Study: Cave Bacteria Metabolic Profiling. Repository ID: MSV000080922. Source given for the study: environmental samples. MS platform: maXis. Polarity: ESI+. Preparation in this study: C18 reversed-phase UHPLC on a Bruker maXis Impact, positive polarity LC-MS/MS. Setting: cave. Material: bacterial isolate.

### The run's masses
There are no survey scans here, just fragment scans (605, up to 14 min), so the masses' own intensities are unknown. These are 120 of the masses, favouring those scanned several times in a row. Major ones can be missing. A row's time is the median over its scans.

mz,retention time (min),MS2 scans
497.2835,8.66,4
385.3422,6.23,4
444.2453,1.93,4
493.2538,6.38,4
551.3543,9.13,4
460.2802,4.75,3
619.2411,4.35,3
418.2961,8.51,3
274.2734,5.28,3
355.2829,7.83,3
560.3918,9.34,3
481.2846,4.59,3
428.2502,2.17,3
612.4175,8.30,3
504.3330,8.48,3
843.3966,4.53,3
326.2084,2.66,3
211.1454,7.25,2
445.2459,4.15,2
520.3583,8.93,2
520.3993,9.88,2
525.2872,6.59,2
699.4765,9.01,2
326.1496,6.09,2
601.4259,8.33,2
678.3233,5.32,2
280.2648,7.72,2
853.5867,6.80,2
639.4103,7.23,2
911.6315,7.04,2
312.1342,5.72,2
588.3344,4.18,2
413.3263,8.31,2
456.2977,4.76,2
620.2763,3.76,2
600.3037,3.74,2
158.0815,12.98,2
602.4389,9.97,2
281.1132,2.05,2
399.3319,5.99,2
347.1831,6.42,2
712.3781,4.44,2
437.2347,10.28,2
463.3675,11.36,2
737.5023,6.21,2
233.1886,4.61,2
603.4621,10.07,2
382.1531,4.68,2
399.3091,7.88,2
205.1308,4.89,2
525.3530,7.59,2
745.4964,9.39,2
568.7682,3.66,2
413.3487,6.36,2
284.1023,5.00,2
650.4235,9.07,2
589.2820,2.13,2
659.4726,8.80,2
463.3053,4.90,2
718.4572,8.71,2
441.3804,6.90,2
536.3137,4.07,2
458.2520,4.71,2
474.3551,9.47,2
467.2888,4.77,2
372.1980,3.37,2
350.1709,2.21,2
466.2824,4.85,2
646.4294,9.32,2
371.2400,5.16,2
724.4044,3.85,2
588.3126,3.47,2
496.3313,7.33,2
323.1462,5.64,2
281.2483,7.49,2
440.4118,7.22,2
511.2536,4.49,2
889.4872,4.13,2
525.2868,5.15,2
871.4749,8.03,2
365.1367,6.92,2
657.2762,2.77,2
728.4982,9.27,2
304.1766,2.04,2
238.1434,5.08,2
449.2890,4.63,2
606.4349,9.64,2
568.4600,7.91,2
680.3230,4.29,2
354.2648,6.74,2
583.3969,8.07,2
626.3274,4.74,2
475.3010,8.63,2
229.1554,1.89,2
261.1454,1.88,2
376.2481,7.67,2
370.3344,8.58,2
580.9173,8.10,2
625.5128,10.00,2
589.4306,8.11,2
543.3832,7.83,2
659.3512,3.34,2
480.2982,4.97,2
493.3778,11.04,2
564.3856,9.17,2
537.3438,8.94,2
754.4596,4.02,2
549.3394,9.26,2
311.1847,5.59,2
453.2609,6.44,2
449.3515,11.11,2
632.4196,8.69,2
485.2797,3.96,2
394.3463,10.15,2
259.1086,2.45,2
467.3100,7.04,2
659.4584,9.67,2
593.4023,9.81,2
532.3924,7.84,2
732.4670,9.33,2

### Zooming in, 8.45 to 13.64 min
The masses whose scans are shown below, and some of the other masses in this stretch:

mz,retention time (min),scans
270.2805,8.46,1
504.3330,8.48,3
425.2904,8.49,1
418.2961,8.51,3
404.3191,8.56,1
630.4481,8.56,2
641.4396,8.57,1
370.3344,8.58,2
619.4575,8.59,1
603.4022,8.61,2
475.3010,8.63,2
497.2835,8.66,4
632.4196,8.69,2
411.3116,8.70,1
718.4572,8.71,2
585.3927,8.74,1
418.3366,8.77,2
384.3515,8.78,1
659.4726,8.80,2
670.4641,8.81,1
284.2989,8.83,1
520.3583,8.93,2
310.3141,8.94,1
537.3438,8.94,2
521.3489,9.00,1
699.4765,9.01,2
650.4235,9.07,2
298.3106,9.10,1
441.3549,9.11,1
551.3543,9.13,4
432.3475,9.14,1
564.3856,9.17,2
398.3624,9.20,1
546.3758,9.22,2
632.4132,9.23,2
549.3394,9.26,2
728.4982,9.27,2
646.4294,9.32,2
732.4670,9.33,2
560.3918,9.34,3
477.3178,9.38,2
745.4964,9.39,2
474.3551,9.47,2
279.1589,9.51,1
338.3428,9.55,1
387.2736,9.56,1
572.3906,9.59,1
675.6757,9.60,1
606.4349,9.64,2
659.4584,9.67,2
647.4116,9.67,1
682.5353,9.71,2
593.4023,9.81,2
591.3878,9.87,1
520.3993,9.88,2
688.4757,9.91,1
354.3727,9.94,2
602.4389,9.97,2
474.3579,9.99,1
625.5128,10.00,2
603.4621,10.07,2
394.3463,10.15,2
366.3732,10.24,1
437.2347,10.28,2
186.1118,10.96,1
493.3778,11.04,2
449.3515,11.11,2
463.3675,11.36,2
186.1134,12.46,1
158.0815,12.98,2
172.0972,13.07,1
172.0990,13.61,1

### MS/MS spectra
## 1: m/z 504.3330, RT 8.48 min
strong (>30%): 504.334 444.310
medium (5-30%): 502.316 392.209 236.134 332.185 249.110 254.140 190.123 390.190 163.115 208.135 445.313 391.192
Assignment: C27H47NNaO6+; most likely C27H47NO6 as [M+Na]+. No structure assigned. This scan alone may not settle the call.
Annotated peaks: 504.334 C27H47NNaO6+ (precursor) | 444.310 C25H43NNaO4+ (C2H4O2 lost) | 392.209 C19H31NNaO6+ | 390.190 C19H29NNaO6+ | 332.185 C17H27NNaO4+ | 254.140 C13H20NO4+ | 208.135 C12H18NO2+ | 190.123 C12H16NO+

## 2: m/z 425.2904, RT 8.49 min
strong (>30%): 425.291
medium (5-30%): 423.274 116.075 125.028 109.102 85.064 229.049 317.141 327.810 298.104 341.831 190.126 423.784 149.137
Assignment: Fragments with one fitting formula: 109.102 C8H13+.

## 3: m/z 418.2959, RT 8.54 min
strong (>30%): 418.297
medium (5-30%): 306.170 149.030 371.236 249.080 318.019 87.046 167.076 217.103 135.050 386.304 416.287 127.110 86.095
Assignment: Fragments with one fitting formula: 87.046 C4H7O2+, 86.095 C5H12N+.

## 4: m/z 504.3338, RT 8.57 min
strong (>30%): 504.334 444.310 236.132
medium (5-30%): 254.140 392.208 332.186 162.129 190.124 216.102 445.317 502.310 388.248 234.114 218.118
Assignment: C27H47NNaO6+; most likely C27H47NO6 as [M+Na]+. No structure assigned.
Annotated peaks: 504.334 C27H47NNaO6+ (precursor) | 444.310 C25H43NNaO4+ (C2H4O2 lost) | 392.208 C19H31NNaO6+ | 388.248 C21H35NNaO4+ | 332.186 C17H27NNaO4+ | 254.140 C13H20NO4+ | 234.114 C13H16NO3+ | 218.118 C13H16NO2+ | 190.124 C12H16NO+ | 162.129 C11H16N+

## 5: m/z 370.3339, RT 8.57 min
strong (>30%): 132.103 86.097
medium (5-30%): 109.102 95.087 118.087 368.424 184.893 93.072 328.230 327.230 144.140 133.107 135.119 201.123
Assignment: The ion is C22H44NO3+.
Annotated peaks: 144.140 C8H18NO+ | 132.103 C6H14NO2+ | 118.087 C5H12NO2+ | 109.102 C8H13+ | 95.087 C7H11+ | 86.097 C5H12N+

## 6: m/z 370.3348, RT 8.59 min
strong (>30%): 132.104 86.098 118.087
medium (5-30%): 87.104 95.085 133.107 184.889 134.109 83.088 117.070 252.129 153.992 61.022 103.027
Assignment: Ion formula probably C22H44NO3+.

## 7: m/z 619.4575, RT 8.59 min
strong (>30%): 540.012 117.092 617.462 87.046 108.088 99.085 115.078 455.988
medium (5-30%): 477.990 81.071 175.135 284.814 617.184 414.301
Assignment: Fragments with one fitting formula: 87.046 C4H7O2+, 81.071 C6H9+.

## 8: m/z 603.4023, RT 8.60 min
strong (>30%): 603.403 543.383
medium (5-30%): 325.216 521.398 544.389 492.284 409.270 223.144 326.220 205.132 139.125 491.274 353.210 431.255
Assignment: Losses from the precursor: C2H4O2 to 543.383.

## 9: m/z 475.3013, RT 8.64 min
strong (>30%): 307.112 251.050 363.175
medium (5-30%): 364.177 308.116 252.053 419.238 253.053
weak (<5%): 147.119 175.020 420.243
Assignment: C28H44O4P+; most likely C28H43O4P as [M+H]+. No structure assigned. Class: Organic phosphoric acids and derivatives.
Annotated peaks: 419.238 C24H36O4P+ (C4H8 lost) | 363.175 C20H28O4P+ | 307.112 C16H20O4P+

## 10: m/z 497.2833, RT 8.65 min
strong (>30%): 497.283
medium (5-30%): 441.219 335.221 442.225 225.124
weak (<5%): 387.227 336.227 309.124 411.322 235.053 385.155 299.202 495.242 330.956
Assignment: Comes out with scan 9, and together they fit one molecule, C28H43O4P, as [M+H]+ there and [M+Na]+ here. The ion is then C28H43NaO4P+.
Annotated peaks: 497.283 C28H43NaO4P+ (precursor) | 441.219 C24H35NaO4P+ (C4H8 lost) | 385.155 C20H27NaO4P+

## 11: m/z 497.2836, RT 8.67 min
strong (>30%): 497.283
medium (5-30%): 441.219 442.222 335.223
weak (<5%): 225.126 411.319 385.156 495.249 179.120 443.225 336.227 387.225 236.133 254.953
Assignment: Elutes with scan 9, and together they fit one molecule, C28H43O4P, as [M+H]+ there and [M+Na]+ here. The ion is then C28H43NaO4P+.
Annotated peaks: 497.283 C28H43NaO4P+ (precursor) | 441.219 C24H35NaO4P+ (C4H8 lost) | 385.156 C20H27NaO4P+

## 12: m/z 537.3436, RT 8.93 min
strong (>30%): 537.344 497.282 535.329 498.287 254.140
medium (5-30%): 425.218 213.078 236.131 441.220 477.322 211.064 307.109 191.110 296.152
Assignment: Losses from the precursor: C2H4O2 to 477.322.

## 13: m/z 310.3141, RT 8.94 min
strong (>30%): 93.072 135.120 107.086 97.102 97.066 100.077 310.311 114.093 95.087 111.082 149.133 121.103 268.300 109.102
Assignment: Ion formula probably C20H40NO+.
Annotated peaks: 310.311 C20H40NO+ (precursor) | 268.300 C18H38N+ (C2H2O lost) | 149.133 C11H17+ | 121.103 C9H13+ | 114.093 C6H12NO+ | 111.082 C7H11O+ | 109.102 C8H13+ | 107.086 C8H11+ | 100.077 C5H10NO+ | 97.102 C7H13+ | 97.066 C6H9O+ | 95.087 C7H11+ | 93.072 C7H9+

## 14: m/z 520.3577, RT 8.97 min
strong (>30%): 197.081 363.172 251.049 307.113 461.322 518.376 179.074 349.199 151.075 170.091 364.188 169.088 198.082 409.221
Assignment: No confident match or formula.

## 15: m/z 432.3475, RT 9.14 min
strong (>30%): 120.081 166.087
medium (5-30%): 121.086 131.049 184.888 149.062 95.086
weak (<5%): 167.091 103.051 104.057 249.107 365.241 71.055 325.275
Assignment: [M+H]+ of C27H45NO3; a weak lead is N-Stearoyl phenylalanine, CCCCCCCCCCCCCCCCCC(=O)NC(Cc1ccccc1)C(=O)O or something close to it.
Annotated peaks: 166.087 C9H12NO2+ | 131.049 C9H7O+ | 120.081 C8H10N+ | 95.086 C7H11+

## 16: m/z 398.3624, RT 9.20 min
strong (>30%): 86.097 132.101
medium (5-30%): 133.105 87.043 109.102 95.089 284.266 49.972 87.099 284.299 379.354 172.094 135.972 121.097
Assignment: [M+H]+ of C24H47NO3; probably 4-methyl-2-(octadecanoylamino)pentanoic acid, CCCCCCCCCCCCCCCCCC(=O)NC(CC(C)C)C(=O)O or a near isomer.
Annotated peaks: 132.101 C6H14NO2+ | 109.102 C8H13+ | 87.043 C4H7O2+ | 86.097 C5H12N+
Candidates for C24H47NO3 [M+H]+, with the chance of each: 4-methyl-2-(octadecanoylamino)pentanoic acid, CCCCCCCCCCCCCCCCCC(=O)NC(CC(C)C)C(=O)O (0.43) | 2-(octadecanoylamino)hexanoic acid, CCCCCCCCCCCCCCCCCC(=O)NC(CCCC)C(=O)O (0.08) | none of these (0.49)

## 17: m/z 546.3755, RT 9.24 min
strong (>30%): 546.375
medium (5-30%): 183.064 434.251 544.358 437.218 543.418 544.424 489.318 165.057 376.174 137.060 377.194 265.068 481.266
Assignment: Unknown.

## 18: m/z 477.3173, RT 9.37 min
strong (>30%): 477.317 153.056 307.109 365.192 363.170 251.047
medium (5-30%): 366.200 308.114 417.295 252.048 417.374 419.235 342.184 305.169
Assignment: Losses from the precursor: C2H4O2 to 417.295.

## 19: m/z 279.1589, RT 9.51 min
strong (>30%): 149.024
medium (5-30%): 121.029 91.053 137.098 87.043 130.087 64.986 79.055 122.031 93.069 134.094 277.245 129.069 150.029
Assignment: The ion is C16H23O4+. Class: Benzene and substituted derivatives.
Annotated peaks: 149.024 C8H5O3+ | 129.069 C10H9+ | 121.029 C7H5O2+ | 93.069 C7H9+ | 91.053 C7H7+ | 87.043 C4H7O2+ | 79.055 C6H7+
Candidates for C16H22O4 [M+H]+, with the chance of each: Dibutyl phthalate, CCCCOC(=O)c1ccccc1C(=O)OCCCC (0.11) | Octyl hydrogen phthalate, CCCCCCCCOC(=O)c1ccccc1C(=O)O (0.04) | Butyl isobutyl phthalate, CCCCOC(=O)c1ccccc1C(=O)OCC(C)C (0.04) | none of these (0.81)

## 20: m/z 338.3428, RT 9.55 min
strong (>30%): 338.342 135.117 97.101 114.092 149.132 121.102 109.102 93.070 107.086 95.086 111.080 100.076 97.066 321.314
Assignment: The ion is C22H44NO+.
Annotated peaks: 338.342 C22H44NO+ (precursor) | 321.314 C22H41O+ (NH3 lost) | 149.132 C11H17+ | 135.117 C10H15+ | 121.102 C9H13+ | 114.092 C6H12NO+ | 111.080 C7H11O+ | 109.102 C8H13+ | 107.086 C8H11+ | 100.076 C5H10NO+ | 97.101 C7H13+ | 97.066 C6H9O+ | 95.086 C7H11+ | 93.070 C7H9+

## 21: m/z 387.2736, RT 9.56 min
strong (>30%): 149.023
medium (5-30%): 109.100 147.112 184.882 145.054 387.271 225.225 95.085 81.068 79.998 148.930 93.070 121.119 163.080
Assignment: Fragments with one fitting formula: 147.112 C6H15N2O2+.

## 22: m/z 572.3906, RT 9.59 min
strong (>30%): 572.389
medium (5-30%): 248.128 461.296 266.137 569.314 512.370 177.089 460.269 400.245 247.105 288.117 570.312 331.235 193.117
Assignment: Losses from the precursor: C2H4O2 to 512.370.

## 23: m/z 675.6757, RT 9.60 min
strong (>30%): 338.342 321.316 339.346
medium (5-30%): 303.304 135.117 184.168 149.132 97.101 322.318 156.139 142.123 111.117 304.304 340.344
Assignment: The ion is C44H87N2O2+.
Annotated peaks: 338.342 C22H44NO+ | 321.316 C22H41O+ | 184.168 C11H22NO+ | 156.139 C9H18NO+ | 149.132 C11H17+ | 142.123 C8H16NO+ | 135.117 C10H15+ | 111.117 C8H15+ | 97.101 C7H13+

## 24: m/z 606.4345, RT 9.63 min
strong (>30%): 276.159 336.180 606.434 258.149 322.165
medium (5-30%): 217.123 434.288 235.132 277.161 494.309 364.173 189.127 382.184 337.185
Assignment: Ranked ion formulas (unconfirmed): C35H60NO7+, score 0.26.

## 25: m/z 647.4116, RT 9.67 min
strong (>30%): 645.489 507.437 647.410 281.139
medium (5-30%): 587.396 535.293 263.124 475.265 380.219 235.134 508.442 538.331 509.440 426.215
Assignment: Losses from the precursor: C2H4O2 to 587.396.

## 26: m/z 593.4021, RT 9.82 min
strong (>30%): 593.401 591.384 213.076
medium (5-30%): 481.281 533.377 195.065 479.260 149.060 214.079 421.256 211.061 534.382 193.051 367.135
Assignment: The ion is C32H58NaO8+.
Annotated peaks: 593.401 C32H58NaO8+ (precursor) | 533.377 C30H54NaO6+ (C2H4O2 lost) | 481.281 C24H42NaO8+ | 479.260 C24H40NaO8+ | 421.256 C22H38NaO6+ | 367.135 C16H24NaO8+ | 213.076 C10H13O5+ | 211.061 C10H11O5+ | 195.065 C10H11O4+ | 193.051 C10H9O4+ | 149.060 C9H9O2+

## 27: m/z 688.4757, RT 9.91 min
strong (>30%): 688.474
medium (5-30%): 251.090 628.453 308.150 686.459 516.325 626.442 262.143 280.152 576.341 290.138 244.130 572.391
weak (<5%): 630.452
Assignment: Losses from the precursor: C2H4O2 to 628.453.

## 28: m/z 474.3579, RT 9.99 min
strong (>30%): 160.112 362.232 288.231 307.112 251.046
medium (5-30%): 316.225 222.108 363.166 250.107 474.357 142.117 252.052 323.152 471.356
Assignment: Ion formula probably C29H48NO4+.
Annotated peaks: 474.357 C29H48NO4+ (precursor) | 362.232 C21H32NO4+ | 316.225 C20H30NO2+ | 288.231 C19H30NO+ | 250.107 C13H16NO4+ | 160.112 C11H14N+

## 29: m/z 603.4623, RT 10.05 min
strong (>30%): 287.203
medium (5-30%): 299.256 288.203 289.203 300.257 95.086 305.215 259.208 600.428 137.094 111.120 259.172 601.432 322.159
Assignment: The ion is C37H63O6+.
Annotated peaks: 305.215 C19H29O3+ | 299.256 C18H35O3+ | 289.203 C15H29O5+ | 287.203 C19H27O2+ | 259.208 C18H27O+ | 259.172 C17H23O2+ | 95.086 C7H11+

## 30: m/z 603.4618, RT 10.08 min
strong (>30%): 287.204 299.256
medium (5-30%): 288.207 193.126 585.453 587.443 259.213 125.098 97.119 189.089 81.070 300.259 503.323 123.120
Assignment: Ion formula probably C37H63O6+.
Annotated peaks: 585.453 C37H61O5+ (H2O lost) | 299.256 C18H35O3+ | 287.204 C19H27O2+ | 189.089 C12H13O2+ | 125.098 C8H13O+ | 81.070 C6H9+

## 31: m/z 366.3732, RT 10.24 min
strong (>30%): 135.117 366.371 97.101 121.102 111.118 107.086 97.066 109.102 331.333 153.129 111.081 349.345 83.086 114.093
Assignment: A weak lead: FA 24:1 amide, C24H47NO, [M+H]+.
Annotated peaks: 366.371 C24H48NO+ (precursor) | 349.345 C24H45O+ (NH3 lost) | 331.333 C24H43+ (H2O + NH3 lost) | 153.129 C10H17O+ | 135.117 C10H15+ | 121.102 C9H13+ | 114.093 C6H12NO+ | 111.118 C8H15+ | 111.081 C7H11O+ | 109.102 C8H13+ | 107.086 C8H11+ | 97.101 C7H13+ | 97.066 C6H9O+ | 83.086 C6H11+

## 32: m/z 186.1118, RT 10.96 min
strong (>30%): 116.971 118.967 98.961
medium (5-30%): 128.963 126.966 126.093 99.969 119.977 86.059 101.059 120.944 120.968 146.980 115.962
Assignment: Fragments with one fitting formula: 86.059 C4H8NO+.

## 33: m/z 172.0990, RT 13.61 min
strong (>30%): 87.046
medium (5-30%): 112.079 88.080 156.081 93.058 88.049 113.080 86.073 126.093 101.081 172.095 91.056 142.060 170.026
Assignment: Losses from the precursor: CH2O2 to 126.093, C2H4O2 to 112.079. Fragments with one fitting formula: 87.046 C4H7O2+.

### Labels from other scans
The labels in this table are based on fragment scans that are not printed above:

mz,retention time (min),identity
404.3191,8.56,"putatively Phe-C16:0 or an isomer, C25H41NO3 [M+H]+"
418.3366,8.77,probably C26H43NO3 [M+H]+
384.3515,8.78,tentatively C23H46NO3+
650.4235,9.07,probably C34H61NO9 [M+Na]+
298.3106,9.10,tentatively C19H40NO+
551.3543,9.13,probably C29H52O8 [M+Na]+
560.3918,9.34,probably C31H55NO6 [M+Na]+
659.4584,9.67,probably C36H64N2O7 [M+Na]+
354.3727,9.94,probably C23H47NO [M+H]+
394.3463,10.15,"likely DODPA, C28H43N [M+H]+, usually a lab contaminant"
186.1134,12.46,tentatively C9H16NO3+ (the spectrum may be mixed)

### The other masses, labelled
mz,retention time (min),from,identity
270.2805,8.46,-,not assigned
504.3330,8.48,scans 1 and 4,probably C27H47NO6 [M+Na]+
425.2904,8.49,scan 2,not assigned
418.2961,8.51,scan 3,not assigned
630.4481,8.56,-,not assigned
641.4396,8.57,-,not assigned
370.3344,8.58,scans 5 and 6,C22H44NO3+
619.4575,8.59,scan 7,not assigned
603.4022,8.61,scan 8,not assigned
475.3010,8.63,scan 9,probably C28H43O4P [M+H]+
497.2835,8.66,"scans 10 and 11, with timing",probably [M+Na]+ of the molecule that gives 475.3010 (C28H43O4P)
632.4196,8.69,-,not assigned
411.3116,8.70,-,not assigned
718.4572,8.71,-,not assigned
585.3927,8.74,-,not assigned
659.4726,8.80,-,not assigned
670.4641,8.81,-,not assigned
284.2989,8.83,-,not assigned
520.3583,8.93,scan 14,not assigned
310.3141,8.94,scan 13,tentatively C20H40NO+
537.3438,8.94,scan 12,not assigned
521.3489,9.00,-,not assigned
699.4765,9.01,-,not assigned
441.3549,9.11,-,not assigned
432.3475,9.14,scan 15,"tentatively N-Stearoyl phenylalanine or an isomer, C27H45NO3 [M+H]+"
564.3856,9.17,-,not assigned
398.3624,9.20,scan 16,"likely 4-methyl-2-(octadecanoylamino)pentanoic acid or an isomer, C24H47NO3 [M+H]+"
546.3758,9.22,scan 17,not assigned
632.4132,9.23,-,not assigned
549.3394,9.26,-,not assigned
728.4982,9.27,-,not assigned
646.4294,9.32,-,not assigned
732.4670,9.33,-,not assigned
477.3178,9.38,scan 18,not assigned
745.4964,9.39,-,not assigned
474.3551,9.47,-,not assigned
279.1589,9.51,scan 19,C16H23O4+
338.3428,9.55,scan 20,C22H44NO+
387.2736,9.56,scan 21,not assigned
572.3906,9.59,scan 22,not assigned
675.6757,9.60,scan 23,C44H87N2O2+
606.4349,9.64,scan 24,not assigned
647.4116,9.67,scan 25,not assigned
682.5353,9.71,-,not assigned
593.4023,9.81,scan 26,C32H58NaO8+
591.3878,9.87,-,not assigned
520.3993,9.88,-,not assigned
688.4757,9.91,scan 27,not assigned
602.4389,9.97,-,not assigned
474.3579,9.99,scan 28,tentatively C29H48NO4+
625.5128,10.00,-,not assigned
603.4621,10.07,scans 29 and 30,C37H63O6+
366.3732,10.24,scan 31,"tentatively FA 24:1 amide, C24H47NO [M+H]+, usually a lab contaminant"
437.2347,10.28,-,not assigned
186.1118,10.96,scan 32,not assigned
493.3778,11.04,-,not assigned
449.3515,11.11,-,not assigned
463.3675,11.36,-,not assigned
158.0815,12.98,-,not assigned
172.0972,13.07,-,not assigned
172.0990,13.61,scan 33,not assigned

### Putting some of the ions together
- At 8.63 min, 2 masses probably come from one molecule, C28H43O4P: 475.3010 [M+H]+ and 497.2835 [M+Na]+.